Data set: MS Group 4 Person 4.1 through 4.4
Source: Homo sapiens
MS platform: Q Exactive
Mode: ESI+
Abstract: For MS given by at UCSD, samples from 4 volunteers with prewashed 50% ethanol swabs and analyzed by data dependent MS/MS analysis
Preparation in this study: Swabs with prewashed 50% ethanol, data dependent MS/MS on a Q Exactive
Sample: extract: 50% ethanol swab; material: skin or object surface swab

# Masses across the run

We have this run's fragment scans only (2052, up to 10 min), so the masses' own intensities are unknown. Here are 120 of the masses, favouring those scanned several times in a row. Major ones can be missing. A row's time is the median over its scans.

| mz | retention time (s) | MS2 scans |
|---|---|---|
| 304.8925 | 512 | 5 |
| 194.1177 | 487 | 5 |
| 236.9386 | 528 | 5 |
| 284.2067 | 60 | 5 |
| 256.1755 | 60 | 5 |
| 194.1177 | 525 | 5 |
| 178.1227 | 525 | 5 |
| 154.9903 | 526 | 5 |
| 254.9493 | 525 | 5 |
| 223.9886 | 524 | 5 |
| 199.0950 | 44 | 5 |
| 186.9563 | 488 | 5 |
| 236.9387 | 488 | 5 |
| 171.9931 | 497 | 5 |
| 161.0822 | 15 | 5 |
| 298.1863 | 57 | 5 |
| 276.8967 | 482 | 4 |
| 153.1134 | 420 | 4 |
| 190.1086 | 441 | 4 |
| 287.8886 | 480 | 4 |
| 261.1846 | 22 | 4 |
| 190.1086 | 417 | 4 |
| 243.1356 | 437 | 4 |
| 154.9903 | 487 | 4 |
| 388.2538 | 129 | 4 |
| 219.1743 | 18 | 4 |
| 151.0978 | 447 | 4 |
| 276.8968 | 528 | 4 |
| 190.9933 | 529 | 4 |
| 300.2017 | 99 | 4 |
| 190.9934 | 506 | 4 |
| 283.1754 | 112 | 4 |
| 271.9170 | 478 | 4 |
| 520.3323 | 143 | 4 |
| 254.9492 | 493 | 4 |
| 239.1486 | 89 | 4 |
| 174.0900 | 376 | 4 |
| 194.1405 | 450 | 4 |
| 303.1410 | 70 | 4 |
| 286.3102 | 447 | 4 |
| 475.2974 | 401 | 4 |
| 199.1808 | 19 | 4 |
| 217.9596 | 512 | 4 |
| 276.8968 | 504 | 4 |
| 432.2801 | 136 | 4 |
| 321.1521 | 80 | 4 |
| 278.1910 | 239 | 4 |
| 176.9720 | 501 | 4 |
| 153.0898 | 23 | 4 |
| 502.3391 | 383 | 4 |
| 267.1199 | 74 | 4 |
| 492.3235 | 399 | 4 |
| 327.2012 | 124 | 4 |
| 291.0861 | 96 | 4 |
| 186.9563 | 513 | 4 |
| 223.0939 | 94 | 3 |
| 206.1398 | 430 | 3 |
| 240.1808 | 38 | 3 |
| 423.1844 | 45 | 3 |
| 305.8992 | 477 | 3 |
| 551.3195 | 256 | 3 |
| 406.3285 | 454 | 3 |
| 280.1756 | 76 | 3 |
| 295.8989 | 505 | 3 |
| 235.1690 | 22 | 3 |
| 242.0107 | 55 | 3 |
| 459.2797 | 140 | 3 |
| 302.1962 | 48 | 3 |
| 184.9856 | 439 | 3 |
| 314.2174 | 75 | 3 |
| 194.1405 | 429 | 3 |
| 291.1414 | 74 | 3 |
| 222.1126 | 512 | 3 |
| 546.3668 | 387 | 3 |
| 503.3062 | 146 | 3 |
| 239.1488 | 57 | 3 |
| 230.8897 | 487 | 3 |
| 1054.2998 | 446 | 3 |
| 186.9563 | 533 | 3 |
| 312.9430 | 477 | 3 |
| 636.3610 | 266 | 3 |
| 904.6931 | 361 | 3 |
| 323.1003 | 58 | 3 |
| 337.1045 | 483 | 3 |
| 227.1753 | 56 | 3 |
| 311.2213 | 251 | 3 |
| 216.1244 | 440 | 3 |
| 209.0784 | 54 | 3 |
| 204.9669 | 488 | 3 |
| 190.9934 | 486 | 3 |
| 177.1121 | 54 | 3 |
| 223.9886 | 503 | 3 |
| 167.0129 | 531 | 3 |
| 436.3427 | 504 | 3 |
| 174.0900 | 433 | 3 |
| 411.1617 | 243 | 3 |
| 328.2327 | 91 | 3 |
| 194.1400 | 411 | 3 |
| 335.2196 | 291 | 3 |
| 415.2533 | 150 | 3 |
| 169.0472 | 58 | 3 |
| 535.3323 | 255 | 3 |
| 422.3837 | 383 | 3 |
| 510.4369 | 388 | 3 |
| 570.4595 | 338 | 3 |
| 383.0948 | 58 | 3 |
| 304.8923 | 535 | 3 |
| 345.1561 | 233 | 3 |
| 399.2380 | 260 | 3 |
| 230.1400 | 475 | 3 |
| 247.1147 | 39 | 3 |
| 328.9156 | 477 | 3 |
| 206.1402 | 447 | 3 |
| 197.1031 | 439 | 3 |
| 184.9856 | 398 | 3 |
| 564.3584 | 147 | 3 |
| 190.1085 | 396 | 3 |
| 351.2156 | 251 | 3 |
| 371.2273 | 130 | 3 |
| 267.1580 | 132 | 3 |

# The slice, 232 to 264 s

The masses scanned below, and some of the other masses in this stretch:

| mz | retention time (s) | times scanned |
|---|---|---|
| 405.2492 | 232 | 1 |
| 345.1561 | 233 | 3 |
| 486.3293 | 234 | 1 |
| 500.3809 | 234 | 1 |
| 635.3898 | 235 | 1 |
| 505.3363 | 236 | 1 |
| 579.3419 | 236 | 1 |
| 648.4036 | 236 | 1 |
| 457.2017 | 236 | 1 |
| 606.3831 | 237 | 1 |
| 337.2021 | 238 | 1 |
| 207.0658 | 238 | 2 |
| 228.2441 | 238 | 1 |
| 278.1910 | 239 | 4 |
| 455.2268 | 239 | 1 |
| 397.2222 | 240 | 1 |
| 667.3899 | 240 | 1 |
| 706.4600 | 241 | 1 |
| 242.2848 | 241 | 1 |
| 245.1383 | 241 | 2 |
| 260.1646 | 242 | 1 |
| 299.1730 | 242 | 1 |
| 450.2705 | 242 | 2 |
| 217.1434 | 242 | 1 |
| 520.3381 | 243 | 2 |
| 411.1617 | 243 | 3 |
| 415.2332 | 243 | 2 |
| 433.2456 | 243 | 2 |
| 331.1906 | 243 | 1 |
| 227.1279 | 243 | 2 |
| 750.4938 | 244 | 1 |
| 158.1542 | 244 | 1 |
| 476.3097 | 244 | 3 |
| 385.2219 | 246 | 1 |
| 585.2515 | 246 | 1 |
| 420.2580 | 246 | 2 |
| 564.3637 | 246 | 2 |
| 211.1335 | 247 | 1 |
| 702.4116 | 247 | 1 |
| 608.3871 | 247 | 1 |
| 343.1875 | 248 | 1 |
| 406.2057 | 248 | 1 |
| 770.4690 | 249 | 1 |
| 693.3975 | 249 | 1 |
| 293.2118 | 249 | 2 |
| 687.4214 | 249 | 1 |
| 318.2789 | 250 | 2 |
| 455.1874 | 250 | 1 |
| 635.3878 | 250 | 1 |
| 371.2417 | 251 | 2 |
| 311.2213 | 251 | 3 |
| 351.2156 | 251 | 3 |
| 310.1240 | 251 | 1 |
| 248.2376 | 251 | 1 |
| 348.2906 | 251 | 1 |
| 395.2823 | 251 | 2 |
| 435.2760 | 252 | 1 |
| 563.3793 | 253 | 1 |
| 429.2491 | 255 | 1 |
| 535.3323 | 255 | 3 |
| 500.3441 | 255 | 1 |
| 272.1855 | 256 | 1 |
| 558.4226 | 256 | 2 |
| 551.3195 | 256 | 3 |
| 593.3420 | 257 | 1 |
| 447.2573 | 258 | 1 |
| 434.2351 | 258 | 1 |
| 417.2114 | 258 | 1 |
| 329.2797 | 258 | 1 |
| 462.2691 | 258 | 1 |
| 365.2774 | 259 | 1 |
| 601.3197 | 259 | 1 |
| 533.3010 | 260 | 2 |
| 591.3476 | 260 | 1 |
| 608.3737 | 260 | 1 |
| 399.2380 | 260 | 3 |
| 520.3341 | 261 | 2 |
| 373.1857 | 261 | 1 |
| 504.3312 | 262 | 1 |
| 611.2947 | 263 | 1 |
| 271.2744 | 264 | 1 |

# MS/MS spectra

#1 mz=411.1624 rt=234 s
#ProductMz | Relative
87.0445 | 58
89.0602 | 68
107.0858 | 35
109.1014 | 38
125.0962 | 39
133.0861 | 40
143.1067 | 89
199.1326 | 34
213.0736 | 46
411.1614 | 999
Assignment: Tentatively 1,4,7,14,17-pentaoxacyclotricosane-8,13,18,23-tetrone, O=C1CCCCC(=O)OCCOC(=O)CCCCC(=O)OCCOCCO1 (C18H28O9, [M+Na]+). Another ion of the same compound would help confirm this.
Assigned peaks:
  m/z 411.1614 C18H28NaO9+ (precursor)
  m/z 213.0736 C8H14NaO5+
  m/z 199.1326 C11H19O3+
  m/z 143.1067 C8H15O2+
  m/z 125.0962 C8H13O+
  m/z 109.1014 C8H13+
  m/z 107.0858 C8H11+
  m/z 89.0602 C4H9O2+
  m/z 87.0445 C4H7O2+

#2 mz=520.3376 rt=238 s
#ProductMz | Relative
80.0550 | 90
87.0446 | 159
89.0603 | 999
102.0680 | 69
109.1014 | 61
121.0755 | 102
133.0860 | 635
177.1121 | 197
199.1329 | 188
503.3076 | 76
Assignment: [M+NH4]+ of C22H46O12, probably undecaethylene glycol, OCCOCCOCCOCCOCCOCCOCCOCCOCCOCCOCCO.
Candidates for C22H46O12 [M+NH4]+, with the chance of each:
  undecaethylene glycol, OCCOCCOCCOCCOCCOCCOCCOCCOCCOCCOCCO 79%
  not listed 21%
Assigned peaks:
  m/z 503.3076 C22H47O12+
  m/z 199.1329 C11H19O3+
  m/z 109.1014 C8H13+
  m/z 89.0603 C4H9O2+ (piece *CCOCCO)
  m/z 87.0446 C4H7O2+

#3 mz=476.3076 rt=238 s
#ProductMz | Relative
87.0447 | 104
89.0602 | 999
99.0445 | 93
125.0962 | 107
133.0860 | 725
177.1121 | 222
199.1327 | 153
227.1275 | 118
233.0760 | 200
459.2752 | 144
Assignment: [M+NH4]+ of C20H42O11, probably decaethylene glycol, OCCOCCOCCOCCOCCOCCOCCOCCOCCOCCO. Likely class: Organooxygen compounds.
Candidates for C20H42O11 [M+NH4]+, with the chance of each:
  decaethylene glycol, OCCOCCOCCOCCOCCOCCOCCOCCOCCOCCO 82%
  not listed 18%
Assigned peaks:
  m/z 227.1275 C12H19O4+
  m/z 199.1327 C11H19O3+
  m/z 125.0962 C8H13O+
  m/z 99.0445 C5H7O2+
  m/z 89.0602 C4H9O2+ (piece *CCOCCO)
  m/z 87.0447 C4H7O2+

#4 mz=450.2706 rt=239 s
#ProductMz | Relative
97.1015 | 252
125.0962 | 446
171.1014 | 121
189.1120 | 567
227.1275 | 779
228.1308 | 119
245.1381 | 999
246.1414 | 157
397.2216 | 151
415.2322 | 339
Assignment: Ion formula probably C21H40NO9+.
Assigned peaks:
  m/z 415.2322 C21H35O8+
  m/z 397.2216 C21H33O7+
  m/z 245.1381 C12H21O5+
  m/z 227.1275 C12H19O4+
  m/z 189.1120 C9H17O4+
  m/z 171.1014 C9H15O3+
  m/z 125.0962 C8H13O+
  m/z 97.1015 C7H13+

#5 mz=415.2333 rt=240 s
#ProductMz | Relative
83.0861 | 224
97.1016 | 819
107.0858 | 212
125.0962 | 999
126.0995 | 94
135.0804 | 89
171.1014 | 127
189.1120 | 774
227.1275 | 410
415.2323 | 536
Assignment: Composition C21H35O8+; not identified further.
Assigned peaks:
  m/z 415.2323 C21H35O8+ (precursor)
  m/z 227.1275 C12H19O4+
  m/z 189.1120 C9H17O4+
  m/z 171.1014 C9H15O3+
  m/z 135.0804 C9H11O+
  m/z 125.0962 C8H13O+
  m/z 107.0858 C8H11+
  m/z 97.1016 C7H13+
  m/z 83.0861 C6H11+

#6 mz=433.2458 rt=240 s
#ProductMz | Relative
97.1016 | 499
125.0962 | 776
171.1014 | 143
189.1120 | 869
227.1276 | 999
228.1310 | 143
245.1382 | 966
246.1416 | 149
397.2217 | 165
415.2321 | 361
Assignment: Ion formula probably C21H37O9+.
Assigned peaks:
  m/z 415.2321 C21H35O8+
  m/z 397.2217 C21H33O7+
  m/z 245.1382 C12H21O5+
  m/z 227.1276 C12H19O4+
  m/z 189.1120 C9H17O4+
  m/z 171.1014 C9H15O3+
  m/z 125.0962 C8H13O+
  m/z 97.1016 C7H13+

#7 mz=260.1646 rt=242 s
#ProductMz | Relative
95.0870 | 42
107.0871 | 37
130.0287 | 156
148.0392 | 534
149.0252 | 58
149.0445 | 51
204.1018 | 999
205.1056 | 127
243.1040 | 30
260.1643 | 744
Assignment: Ion C16H22NO2+, likely [M+H]+ of C16H21NO2; structure open.
Candidates for C16H23NO3 [M+H-H2O]+, with the chance of each:
  2-(dibutylcarbamoyl)benzoic acid, CCCCN(CCCC)C(=O)c1ccccc1C(=O)O 16%
  not listed 84%
Assigned peaks:
  m/z 260.1643 C16H22NO2+ (precursor)
  m/z 204.1018 C12H14NO2+
  m/z 148.0392 C8H6NO2+

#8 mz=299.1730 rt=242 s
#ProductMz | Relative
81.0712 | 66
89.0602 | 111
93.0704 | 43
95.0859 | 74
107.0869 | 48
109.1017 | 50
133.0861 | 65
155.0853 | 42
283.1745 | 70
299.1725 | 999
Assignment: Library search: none. No confident formula. Small ions: 109.1017 C8H13+, 95.0859 C7H11+, 93.0704 C7H9+, 89.0602 C4H9O2+.

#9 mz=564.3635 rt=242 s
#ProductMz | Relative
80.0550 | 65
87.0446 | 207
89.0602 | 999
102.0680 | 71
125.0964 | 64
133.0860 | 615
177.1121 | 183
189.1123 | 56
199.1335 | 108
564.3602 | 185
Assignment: [M+NH4]+ of C24H50O13; a weak lead is dodecaethylene glycol, OCCOCCOCCOCCOCCOCCOCCOCCOCCOCCOCCOCCO or something close to it. Likely class: Organooxygen compounds.
Candidates for C24H50O13 [M+NH4]+, with the chance of each:
  dodecaethylene glycol, OCCOCCOCCOCCOCCOCCOCCOCCOCCOCCOCCOCCO 50%
  not listed 50%
Assigned peaks:
  m/z 564.3602 C24H54NO13+ (precursor)
  m/z 199.1335 C11H19O3+
  m/z 189.1123 C9H17O4+
  m/z 125.0964 C8H13O+
  m/z 89.0602 C4H9O2+
  m/z 87.0446 C4H7O2+

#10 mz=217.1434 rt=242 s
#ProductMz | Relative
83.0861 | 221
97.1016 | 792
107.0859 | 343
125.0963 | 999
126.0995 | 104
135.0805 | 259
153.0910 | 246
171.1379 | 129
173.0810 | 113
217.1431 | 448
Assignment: Tentatively azelaic acid monoethyl ester, CCOC(=O)CCCCCCCC(=O)O (C11H20O4, [M+H]+).
Candidates for C11H20O4 [M+H]+, with the chance of each:
  azelaic acid monoethyl ester, CCOC(=O)CCCCCCCC(=O)O 55%
  Undecanedioic acid, O=C(O)CCCCCCCCCC(=O)O 3%
  not listed 42%
Assigned peaks:
  m/z 217.1431 C11H21O4+ (precursor)
  m/z 173.0810 C8H13O4+
  m/z 171.1379 C10H19O2+
  m/z 153.0910 C9H13O2+
  m/z 135.0805 C9H11O+
  m/z 125.0963 C8H13O+
  m/z 107.0859 C8H11+
  m/z 97.1016 C7H13+
  m/z 83.0861 C6H11+

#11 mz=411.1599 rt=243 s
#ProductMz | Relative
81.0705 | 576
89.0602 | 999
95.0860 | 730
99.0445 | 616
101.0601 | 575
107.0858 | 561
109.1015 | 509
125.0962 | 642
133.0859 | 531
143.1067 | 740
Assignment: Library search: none. No confident formula. Small ions: 109.1015 C8H13+, 107.0858 C8H11+, 95.0860 C7H11+, 89.0602 C4H9O2+, 81.0705 C6H9+.

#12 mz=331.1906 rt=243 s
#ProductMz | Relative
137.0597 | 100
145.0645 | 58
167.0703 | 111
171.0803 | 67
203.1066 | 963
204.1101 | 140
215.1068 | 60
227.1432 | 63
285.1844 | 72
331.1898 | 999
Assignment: Tentatively 15-Hydroxy-7-oxodehydroabietic acid, CC(C)(O)c1ccc2c(c1)C(=O)CC1C(C)(C(=O)O)CCCC21C (C20H26O4, [M+H]+).
Candidates for C20H26O4 [M+H]+, with the chance of each:
  15-Hydroxy-7-oxodehydroabietic acid, CC(C)(O)c1ccc2c(c1)C(=O)CC1C(C)(C(=O)O)CCCC21C 59%
  not listed 41%
Assigned peaks:
  m/z 331.1898 C20H27O4+ (precursor)
  m/z 285.1844 C19H25O2+
  m/z 227.1432 C16H19O+
  m/z 215.1068 C14H15O2+
  m/z 203.1066 C13H15O2+
  m/z 171.0803 C12H11O+
  m/z 167.0703 C9H11O3+
  m/z 145.0645 C10H9O+
  m/z 137.0597 C8H9O2+

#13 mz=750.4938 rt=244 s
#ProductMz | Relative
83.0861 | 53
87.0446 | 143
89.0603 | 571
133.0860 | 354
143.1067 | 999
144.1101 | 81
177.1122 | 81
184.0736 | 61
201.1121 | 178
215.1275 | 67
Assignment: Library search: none. No confident formula. Small ions: 89.0603 C4H9O2+, 87.0446 C4H7O2+, 83.0861 C6H11+.

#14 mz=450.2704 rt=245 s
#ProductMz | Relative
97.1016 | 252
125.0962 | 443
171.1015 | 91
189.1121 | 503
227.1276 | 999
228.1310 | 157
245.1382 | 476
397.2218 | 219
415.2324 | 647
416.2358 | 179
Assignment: Ion formula probably C21H40NO9+.
Assigned peaks:
  m/z 415.2324 C21H35O8+
  m/z 397.2218 C21H33O7+
  m/z 245.1382 C12H21O5+
  m/z 227.1276 C12H19O4+
  m/z 189.1121 C9H17O4+
  m/z 171.1015 C9H15O3+
  m/z 125.0962 C8H13O+
  m/z 97.1016 C7H13+

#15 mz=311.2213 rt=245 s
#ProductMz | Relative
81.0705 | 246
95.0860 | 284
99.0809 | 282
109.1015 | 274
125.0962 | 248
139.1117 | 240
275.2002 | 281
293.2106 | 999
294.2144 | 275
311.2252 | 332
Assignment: Composition C18H31O4+; not identified further.
Assigned peaks:
  m/z 311.2252 C18H31O4+ (precursor)
  m/z 293.2106 C18H29O3+
  m/z 275.2002 C18H27O2+
  m/z 139.1117 C9H15O+
  m/z 125.0962 C8H13O+
  m/z 109.1015 C8H13+
  m/z 99.0809 C6H11O+
  m/z 95.0860 C7H11+
  m/z 81.0705 C6H9+

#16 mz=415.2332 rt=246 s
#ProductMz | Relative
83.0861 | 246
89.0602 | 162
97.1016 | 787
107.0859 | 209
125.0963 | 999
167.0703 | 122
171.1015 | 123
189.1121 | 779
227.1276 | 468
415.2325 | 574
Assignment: Composition C21H35O8+; not identified further.
Assigned peaks:
  m/z 415.2325 C21H35O8+ (precursor)
  m/z 227.1276 C12H19O4+
  m/z 189.1121 C9H17O4+
  m/z 171.1015 C9H15O3+
  m/z 167.0703 C9H11O3+
  m/z 125.0963 C8H13O+
  m/z 107.0859 C8H11+
  m/z 97.1016 C7H13+
  m/z 89.0602 C4H9O2+
  m/z 83.0861 C6H11+

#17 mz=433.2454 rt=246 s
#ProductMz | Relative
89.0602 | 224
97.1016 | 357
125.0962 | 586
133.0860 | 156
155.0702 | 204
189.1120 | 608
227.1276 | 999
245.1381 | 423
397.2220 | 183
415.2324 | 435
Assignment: Likely magnesium adduct ion: MgC18H39N3O5S+.

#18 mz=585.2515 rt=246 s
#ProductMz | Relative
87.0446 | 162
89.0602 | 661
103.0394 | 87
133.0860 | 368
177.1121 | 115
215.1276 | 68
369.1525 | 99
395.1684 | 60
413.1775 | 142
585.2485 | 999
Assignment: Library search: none. Ranked ion formulas (unconfirmed): C23H41N2O15+ 0.09. Small ions: 103.0394 C4H7O3+, 89.0602 C4H9O2+, 87.0446 C4H7O2+.

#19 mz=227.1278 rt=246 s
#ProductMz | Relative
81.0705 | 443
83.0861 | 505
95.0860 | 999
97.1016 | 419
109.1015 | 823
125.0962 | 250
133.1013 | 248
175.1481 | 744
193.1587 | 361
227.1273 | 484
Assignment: Composition C12H19O4+; not identified further. May be an in-source fragment.
Assigned peaks:
  m/z 227.1273 C12H19O4+ (precursor)
  m/z 125.0962 C8H13O+
  m/z 109.1015 C8H13+
  m/z 97.1016 C7H13+
  m/z 95.0860 C7H11+
  m/z 83.0861 C6H11+
  m/z 81.0705 C6H9+

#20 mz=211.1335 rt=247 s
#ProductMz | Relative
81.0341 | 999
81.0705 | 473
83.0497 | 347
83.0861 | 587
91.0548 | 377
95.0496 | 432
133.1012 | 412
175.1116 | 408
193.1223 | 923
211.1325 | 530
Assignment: Composition C12H19O3+; not identified further.
Assigned peaks:
  m/z 211.1325 C12H19O3+ (precursor)
  m/z 193.1223 C12H17O2+
  m/z 175.1116 C12H15O+
  m/z 95.0496 C6H7O+
  m/z 91.0548 C7H7+
  m/z 83.0861 C6H11+
  m/z 83.0497 C5H7O+
  m/z 81.0705 C6H9+
  m/z 81.0341 C5H5O+

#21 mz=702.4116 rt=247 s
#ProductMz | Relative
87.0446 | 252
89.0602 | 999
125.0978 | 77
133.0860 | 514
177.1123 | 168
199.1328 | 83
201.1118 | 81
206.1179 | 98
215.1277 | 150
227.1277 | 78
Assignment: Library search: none. No confident formula. Small ions: 89.0602 C4H9O2+, 87.0446 C4H7O2+.

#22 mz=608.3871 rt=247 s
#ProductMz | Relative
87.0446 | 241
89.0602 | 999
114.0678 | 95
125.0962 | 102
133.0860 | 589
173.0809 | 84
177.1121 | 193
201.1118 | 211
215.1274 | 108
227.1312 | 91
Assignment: C26H54O14, seen as [M+NH4]+; assigned to HO-PEG13-OH, OCCOCCOCCOCCOCCOCCOCCOCCOCCOCCOCCOCCOCCO.
Candidates for C26H54O14 [M+NH4]+, with the chance of each:
  HO-PEG13-OH, OCCOCCOCCOCCOCCOCCOCCOCCOCCOCCOCCOCCOCCO 94%
  not listed 6%
Assigned peaks:
  m/z 215.1274 C11H19O4+
  m/z 201.1118 C10H17O4+
  m/z 173.0809 C8H13O4+
  m/z 125.0962 C8H13O+
  m/z 89.0602 C4H9O2+ (piece *CCOCCO)
  m/z 87.0446 C4H7O2+

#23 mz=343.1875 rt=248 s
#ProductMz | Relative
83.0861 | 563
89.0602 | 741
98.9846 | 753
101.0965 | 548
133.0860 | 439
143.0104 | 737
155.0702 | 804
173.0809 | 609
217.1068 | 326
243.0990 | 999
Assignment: Ion C14H32O7P+, likely [M+H]+ of C14H31O7P; structure open.
Candidates for C14H31O7P [M+H]+, with the chance of each:
  bis(2-butoxyethyl) 2-hydroxyethyl phosphate, CCCCOCCOP(=O)(OCCO)OCCOCCCC 42%
  2-[2-(2-octoxyethoxy)ethoxy]ethyl dihydrogen phosphate, CCCCCCCCOCCOCCOCCOP(=O)(O)O 6%
  not listed 52%
Assigned peaks:
  m/z 243.0990 C8H20O6P+
  m/z 173.0809 C8H13O4+
  m/z 155.0702 C8H11O3+
  m/z 143.0104 C2H8O5P+
  m/z 101.0965 C6H13O+
  m/z 98.9846 H4O4P+
  m/z 89.0602 C4H9O2+
  m/z 83.0861 C6H11+

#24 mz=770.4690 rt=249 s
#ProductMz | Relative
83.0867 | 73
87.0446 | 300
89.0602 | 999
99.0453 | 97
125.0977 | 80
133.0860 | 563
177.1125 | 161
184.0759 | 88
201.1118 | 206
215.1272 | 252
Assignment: Ion C33H72NO18+, likely [M+NH4]+ of C33H68O18; structure open.
Candidates for C33H68O18 [M+NH4]+, with the chance of each:
  OCCOCCOCCOCCOCCOCC(COCCOCCOCCOCCOCCO)OCCOCCOCCOCCOCCO 13%
  not listed 87%
Assigned peaks:
  m/z 215.1272 C11H19O4+
  m/z 201.1118 C10H17O4+
  m/z 184.0759 C12H10NO+
  m/z 89.0602 C4H9O2+
  m/z 87.0446 C4H7O2+
  m/z 83.0867 C6H11+

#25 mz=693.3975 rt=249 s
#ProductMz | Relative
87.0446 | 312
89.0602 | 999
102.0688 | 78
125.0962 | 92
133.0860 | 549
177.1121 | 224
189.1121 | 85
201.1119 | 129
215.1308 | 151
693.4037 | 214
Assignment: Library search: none. No confident formula. Small ions: 89.0602 C4H9O2+, 87.0446 C4H7O2+.

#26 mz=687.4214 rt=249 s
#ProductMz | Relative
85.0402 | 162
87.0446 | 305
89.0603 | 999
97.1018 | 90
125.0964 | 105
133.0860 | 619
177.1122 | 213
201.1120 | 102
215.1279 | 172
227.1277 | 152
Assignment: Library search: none. No confident formula. Small ions: 97.1018 C7H13+, 89.0603 C4H9O2+, 87.0446 C4H7O2+, 85.0402 C3H5N2O+.

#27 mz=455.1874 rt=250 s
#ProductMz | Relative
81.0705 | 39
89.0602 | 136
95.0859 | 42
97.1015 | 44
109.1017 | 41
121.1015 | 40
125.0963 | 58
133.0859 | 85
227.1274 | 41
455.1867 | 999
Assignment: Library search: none. No confident formula. Small ions: 121.1015 C9H13+, 109.1017 C8H13+, 97.1015 C7H13+, 95.0859 C7H11+, 89.0602 C4H9O2+, 81.0705 C6H9+.

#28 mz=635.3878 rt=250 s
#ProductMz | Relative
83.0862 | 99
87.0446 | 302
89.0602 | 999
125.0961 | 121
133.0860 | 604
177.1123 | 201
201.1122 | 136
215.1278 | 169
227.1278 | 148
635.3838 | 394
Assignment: [M+H]+ of C28H58O15, probably HO-PEG14-OH, OCCOCCOCCOCCOCCOCCOCCOCCOCCOCCOCCOCCOCCOCCO. Likely class: Organooxygen compounds. This scan alone may not settle the call.
Candidates for C28H58O15 [M+H]+, with the chance of each:
  HO-PEG14-OH, OCCOCCOCCOCCOCCOCCOCCOCCOCCOCCOCCOCCOCCOCCO 72%
  not listed 28%
Assigned peaks:
  m/z 635.3838 C28H59O15+ (precursor)
  m/z 227.1278 C12H19O4+
  m/z 215.1278 C11H19O4+
  m/z 201.1122 C10H17O4+
  m/z 125.0961 C8H13O+
  m/z 89.0602 C4H9O2+ (piece *CCOCCO)
  m/z 87.0446 C4H7O2+
  m/z 83.0862 C6H11+

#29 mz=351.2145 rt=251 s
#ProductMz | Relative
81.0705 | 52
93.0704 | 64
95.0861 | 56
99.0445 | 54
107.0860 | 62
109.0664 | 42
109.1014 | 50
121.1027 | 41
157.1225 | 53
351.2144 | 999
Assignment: Ion formula probably C20H31O5+. This scan alone may not settle the call.

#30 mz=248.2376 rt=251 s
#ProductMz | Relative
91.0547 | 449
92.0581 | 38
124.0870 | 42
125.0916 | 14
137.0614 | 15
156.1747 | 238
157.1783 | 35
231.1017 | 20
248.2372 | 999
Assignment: Ion C17H30N+, likely [M]+ of C17H30N; structure open.
Candidates for C17H30N [M]+, with the chance of each:
  Benzyl-dimethyl-octylammonium, CCCCCCCC[N+](C)(C)Cc1ccccc1 20%
  not listed 80%
Assigned peaks:
  m/z 248.2372 C17H30N+ (precursor)
  m/z 156.1747 C10H22N+
  m/z 91.0547 C7H7+

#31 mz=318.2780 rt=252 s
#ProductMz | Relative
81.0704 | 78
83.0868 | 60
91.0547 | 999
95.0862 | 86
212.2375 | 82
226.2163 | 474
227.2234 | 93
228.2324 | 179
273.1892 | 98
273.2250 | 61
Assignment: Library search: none. Ranked ion formulas (unconfirmed): C21H36NO+ 0.72. The first would be C21H35NO as [M+H]+. Assuming C21H36NO+: fragment formulas: 228.2324 C14H30NO+, 226.2163 C14H28NO+, 212.2375 C14H30N+, 95.0862 C7H11+, 91.0547 C7H7+, 81.0704 C6H9+.

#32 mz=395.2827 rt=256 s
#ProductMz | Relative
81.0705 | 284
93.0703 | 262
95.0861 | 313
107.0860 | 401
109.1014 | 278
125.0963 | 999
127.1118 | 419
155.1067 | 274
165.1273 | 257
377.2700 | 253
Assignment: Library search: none. Ranked ion formulas (unconfirmed): C20H43O5S+ 0.17. Small ions: 109.1014 C8H13+, 107.0860 C8H11+, 95.0861 C7H11+, 93.0703 C7H9+, 81.0705 C6H9+.

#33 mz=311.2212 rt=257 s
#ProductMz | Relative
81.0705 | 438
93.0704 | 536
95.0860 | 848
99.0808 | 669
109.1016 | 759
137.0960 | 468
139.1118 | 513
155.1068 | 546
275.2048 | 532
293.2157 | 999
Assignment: Composition C18H31O4+; not identified further.
Assigned peaks:
  m/z 155.1068 C9H15O2+
  m/z 139.1118 C9H15O+
  m/z 137.0960 C9H13O+
  m/z 109.1016 C8H13+
  m/z 99.0808 C6H11O+
  m/z 95.0860 C7H11+
  m/z 93.0704 C7H9+
  m/z 81.0705 C6H9+

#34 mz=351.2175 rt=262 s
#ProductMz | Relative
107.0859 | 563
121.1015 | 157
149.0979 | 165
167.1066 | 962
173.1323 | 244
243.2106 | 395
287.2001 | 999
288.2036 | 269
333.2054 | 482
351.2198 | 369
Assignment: Ion C20H31O5+, likely [M+H]+ of C20H30O5; structure open.
Assigned peaks:
  m/z 351.2198 C20H31O5+ (precursor)
  m/z 333.2054 C20H29O4+
  m/z 287.2001 C19H27O2+
  m/z 243.2106 C18H27+
  m/z 173.1323 C13H17+
  m/z 167.1066 C10H15O2+
  m/z 121.1015 C9H13+
  m/z 107.0859 C8H11+

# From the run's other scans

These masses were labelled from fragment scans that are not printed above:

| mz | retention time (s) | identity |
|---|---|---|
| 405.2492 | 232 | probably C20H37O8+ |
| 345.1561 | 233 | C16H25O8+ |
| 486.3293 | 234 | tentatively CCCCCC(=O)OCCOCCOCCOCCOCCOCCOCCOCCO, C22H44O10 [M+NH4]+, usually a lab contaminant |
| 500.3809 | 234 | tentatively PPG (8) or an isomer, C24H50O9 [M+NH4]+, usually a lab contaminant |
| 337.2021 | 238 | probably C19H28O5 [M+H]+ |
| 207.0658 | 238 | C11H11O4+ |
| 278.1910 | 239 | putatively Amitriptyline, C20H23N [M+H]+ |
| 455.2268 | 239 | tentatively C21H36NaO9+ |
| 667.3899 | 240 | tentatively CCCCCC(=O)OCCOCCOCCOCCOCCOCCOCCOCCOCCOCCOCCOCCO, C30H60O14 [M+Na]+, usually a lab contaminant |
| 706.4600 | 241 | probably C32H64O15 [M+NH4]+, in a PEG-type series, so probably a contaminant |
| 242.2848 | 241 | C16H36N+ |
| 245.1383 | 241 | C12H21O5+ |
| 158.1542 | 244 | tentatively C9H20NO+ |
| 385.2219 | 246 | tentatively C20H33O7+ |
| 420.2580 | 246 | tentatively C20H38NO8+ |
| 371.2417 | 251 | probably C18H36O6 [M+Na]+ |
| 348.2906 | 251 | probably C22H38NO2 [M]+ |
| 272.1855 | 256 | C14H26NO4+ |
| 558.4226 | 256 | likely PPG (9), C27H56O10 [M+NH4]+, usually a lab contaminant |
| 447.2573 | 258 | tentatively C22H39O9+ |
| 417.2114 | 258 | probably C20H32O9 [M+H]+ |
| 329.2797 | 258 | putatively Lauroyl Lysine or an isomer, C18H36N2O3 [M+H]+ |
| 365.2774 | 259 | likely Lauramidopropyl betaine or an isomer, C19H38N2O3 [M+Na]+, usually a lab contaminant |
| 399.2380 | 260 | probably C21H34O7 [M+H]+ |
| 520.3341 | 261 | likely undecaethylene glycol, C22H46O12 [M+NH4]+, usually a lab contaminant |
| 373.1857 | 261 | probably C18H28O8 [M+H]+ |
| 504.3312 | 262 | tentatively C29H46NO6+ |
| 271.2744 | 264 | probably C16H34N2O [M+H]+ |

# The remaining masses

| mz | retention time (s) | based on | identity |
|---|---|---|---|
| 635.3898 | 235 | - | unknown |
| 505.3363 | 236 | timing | probably [M+Na]+ of the molecule that gives 500.3809 (tentatively PPG (8) or an isomer), usually a lab contaminant |
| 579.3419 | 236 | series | probably an ethoxylated polymer, one of a series 44.026 Da apart in neutral mass |
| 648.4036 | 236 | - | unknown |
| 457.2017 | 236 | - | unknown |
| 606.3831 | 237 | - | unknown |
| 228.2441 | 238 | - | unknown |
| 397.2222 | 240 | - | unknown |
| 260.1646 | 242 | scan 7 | probably C16H21NO2 [M+H]+ |
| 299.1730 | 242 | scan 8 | unknown |
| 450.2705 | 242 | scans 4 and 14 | tentatively C21H40NO9+ |
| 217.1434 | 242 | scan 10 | tentatively azelaic acid monoethyl ester, C11H20O4 [M+H]+ |
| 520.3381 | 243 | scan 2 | likely undecaethylene glycol, C22H46O12 [M+NH4]+, usually a lab contaminant |
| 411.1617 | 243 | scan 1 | tentatively 1,4,7,14,17-pentaoxacyclotricosane-8,13,18,23-tetrone, C18H28O9 [M+Na]+, usually a lab contaminant |
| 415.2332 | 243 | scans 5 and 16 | C21H35O8+ |
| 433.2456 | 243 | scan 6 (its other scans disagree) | tentatively C21H37O9+ |
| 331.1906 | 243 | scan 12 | tentatively 15-Hydroxy-7-oxodehydroabietic acid, C20H26O4 [M+H]+ |
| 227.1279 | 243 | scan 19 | C12H19O4+ |
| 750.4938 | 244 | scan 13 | unknown |
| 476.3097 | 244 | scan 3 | likely decaethylene glycol, C20H42O11 [M+NH4]+, usually a lab contaminant |
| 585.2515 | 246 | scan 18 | unknown |
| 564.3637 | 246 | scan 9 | tentatively dodecaethylene glycol or an isomer, C24H50O13 [M+NH4]+, usually a lab contaminant |
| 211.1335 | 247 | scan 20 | C12H19O3+ |
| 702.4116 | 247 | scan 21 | unknown |
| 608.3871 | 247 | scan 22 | HO-PEG13-OH, C26H54O14 [M+NH4]+, usually a lab contaminant |
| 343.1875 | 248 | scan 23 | probably C14H31O7P [M+H]+ |
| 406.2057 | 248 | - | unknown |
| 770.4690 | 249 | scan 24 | probably C33H68O18 [M+NH4]+ |
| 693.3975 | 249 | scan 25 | unknown |
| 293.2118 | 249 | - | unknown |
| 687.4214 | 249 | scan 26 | unknown |
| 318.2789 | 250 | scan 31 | unknown |
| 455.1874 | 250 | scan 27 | unknown |
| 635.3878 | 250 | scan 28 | likely HO-PEG14-OH, C28H58O15 [M+H]+, usually a lab contaminant |
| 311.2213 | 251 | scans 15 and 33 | C18H31O4+ |
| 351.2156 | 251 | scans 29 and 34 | probably C20H30O5 [M+H]+ |
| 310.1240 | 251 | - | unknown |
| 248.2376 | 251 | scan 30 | probably C17H30N [M]+ |
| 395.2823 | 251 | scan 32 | unknown |
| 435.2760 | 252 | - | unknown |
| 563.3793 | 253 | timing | probably [M+Na]+ of the molecule that gives 558.4226 (likely PPG (9)), usually a lab contaminant |
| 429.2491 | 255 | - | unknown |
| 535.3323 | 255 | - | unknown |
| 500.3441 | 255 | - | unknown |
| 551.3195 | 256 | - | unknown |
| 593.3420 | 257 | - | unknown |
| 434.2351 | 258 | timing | probably [M+NH4]+ of the molecule that gives 417.2114 (C20H32O9) |
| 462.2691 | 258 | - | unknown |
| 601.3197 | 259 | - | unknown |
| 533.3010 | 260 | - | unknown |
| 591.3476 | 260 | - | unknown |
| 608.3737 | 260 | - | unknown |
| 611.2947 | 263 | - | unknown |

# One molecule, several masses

- At 234 s, 2 masses probably come from one molecule, tentatively PPG (8) or an isomer (C24H50O9), usually a lab contaminant: 500.3809 [M+NH4]+ and 505.3363 [M+Na]+.
- At 256 s, 2 masses probably come from one molecule, likely PPG (9) (C27H56O10), usually a lab contaminant: 558.4226 [M+NH4]+ and 563.3793 [M+Na]+.
- At 258 s, 2 masses probably come from one molecule, C20H32O9: 417.2114 [M+H]+ and 434.2351 [M+NH4]+.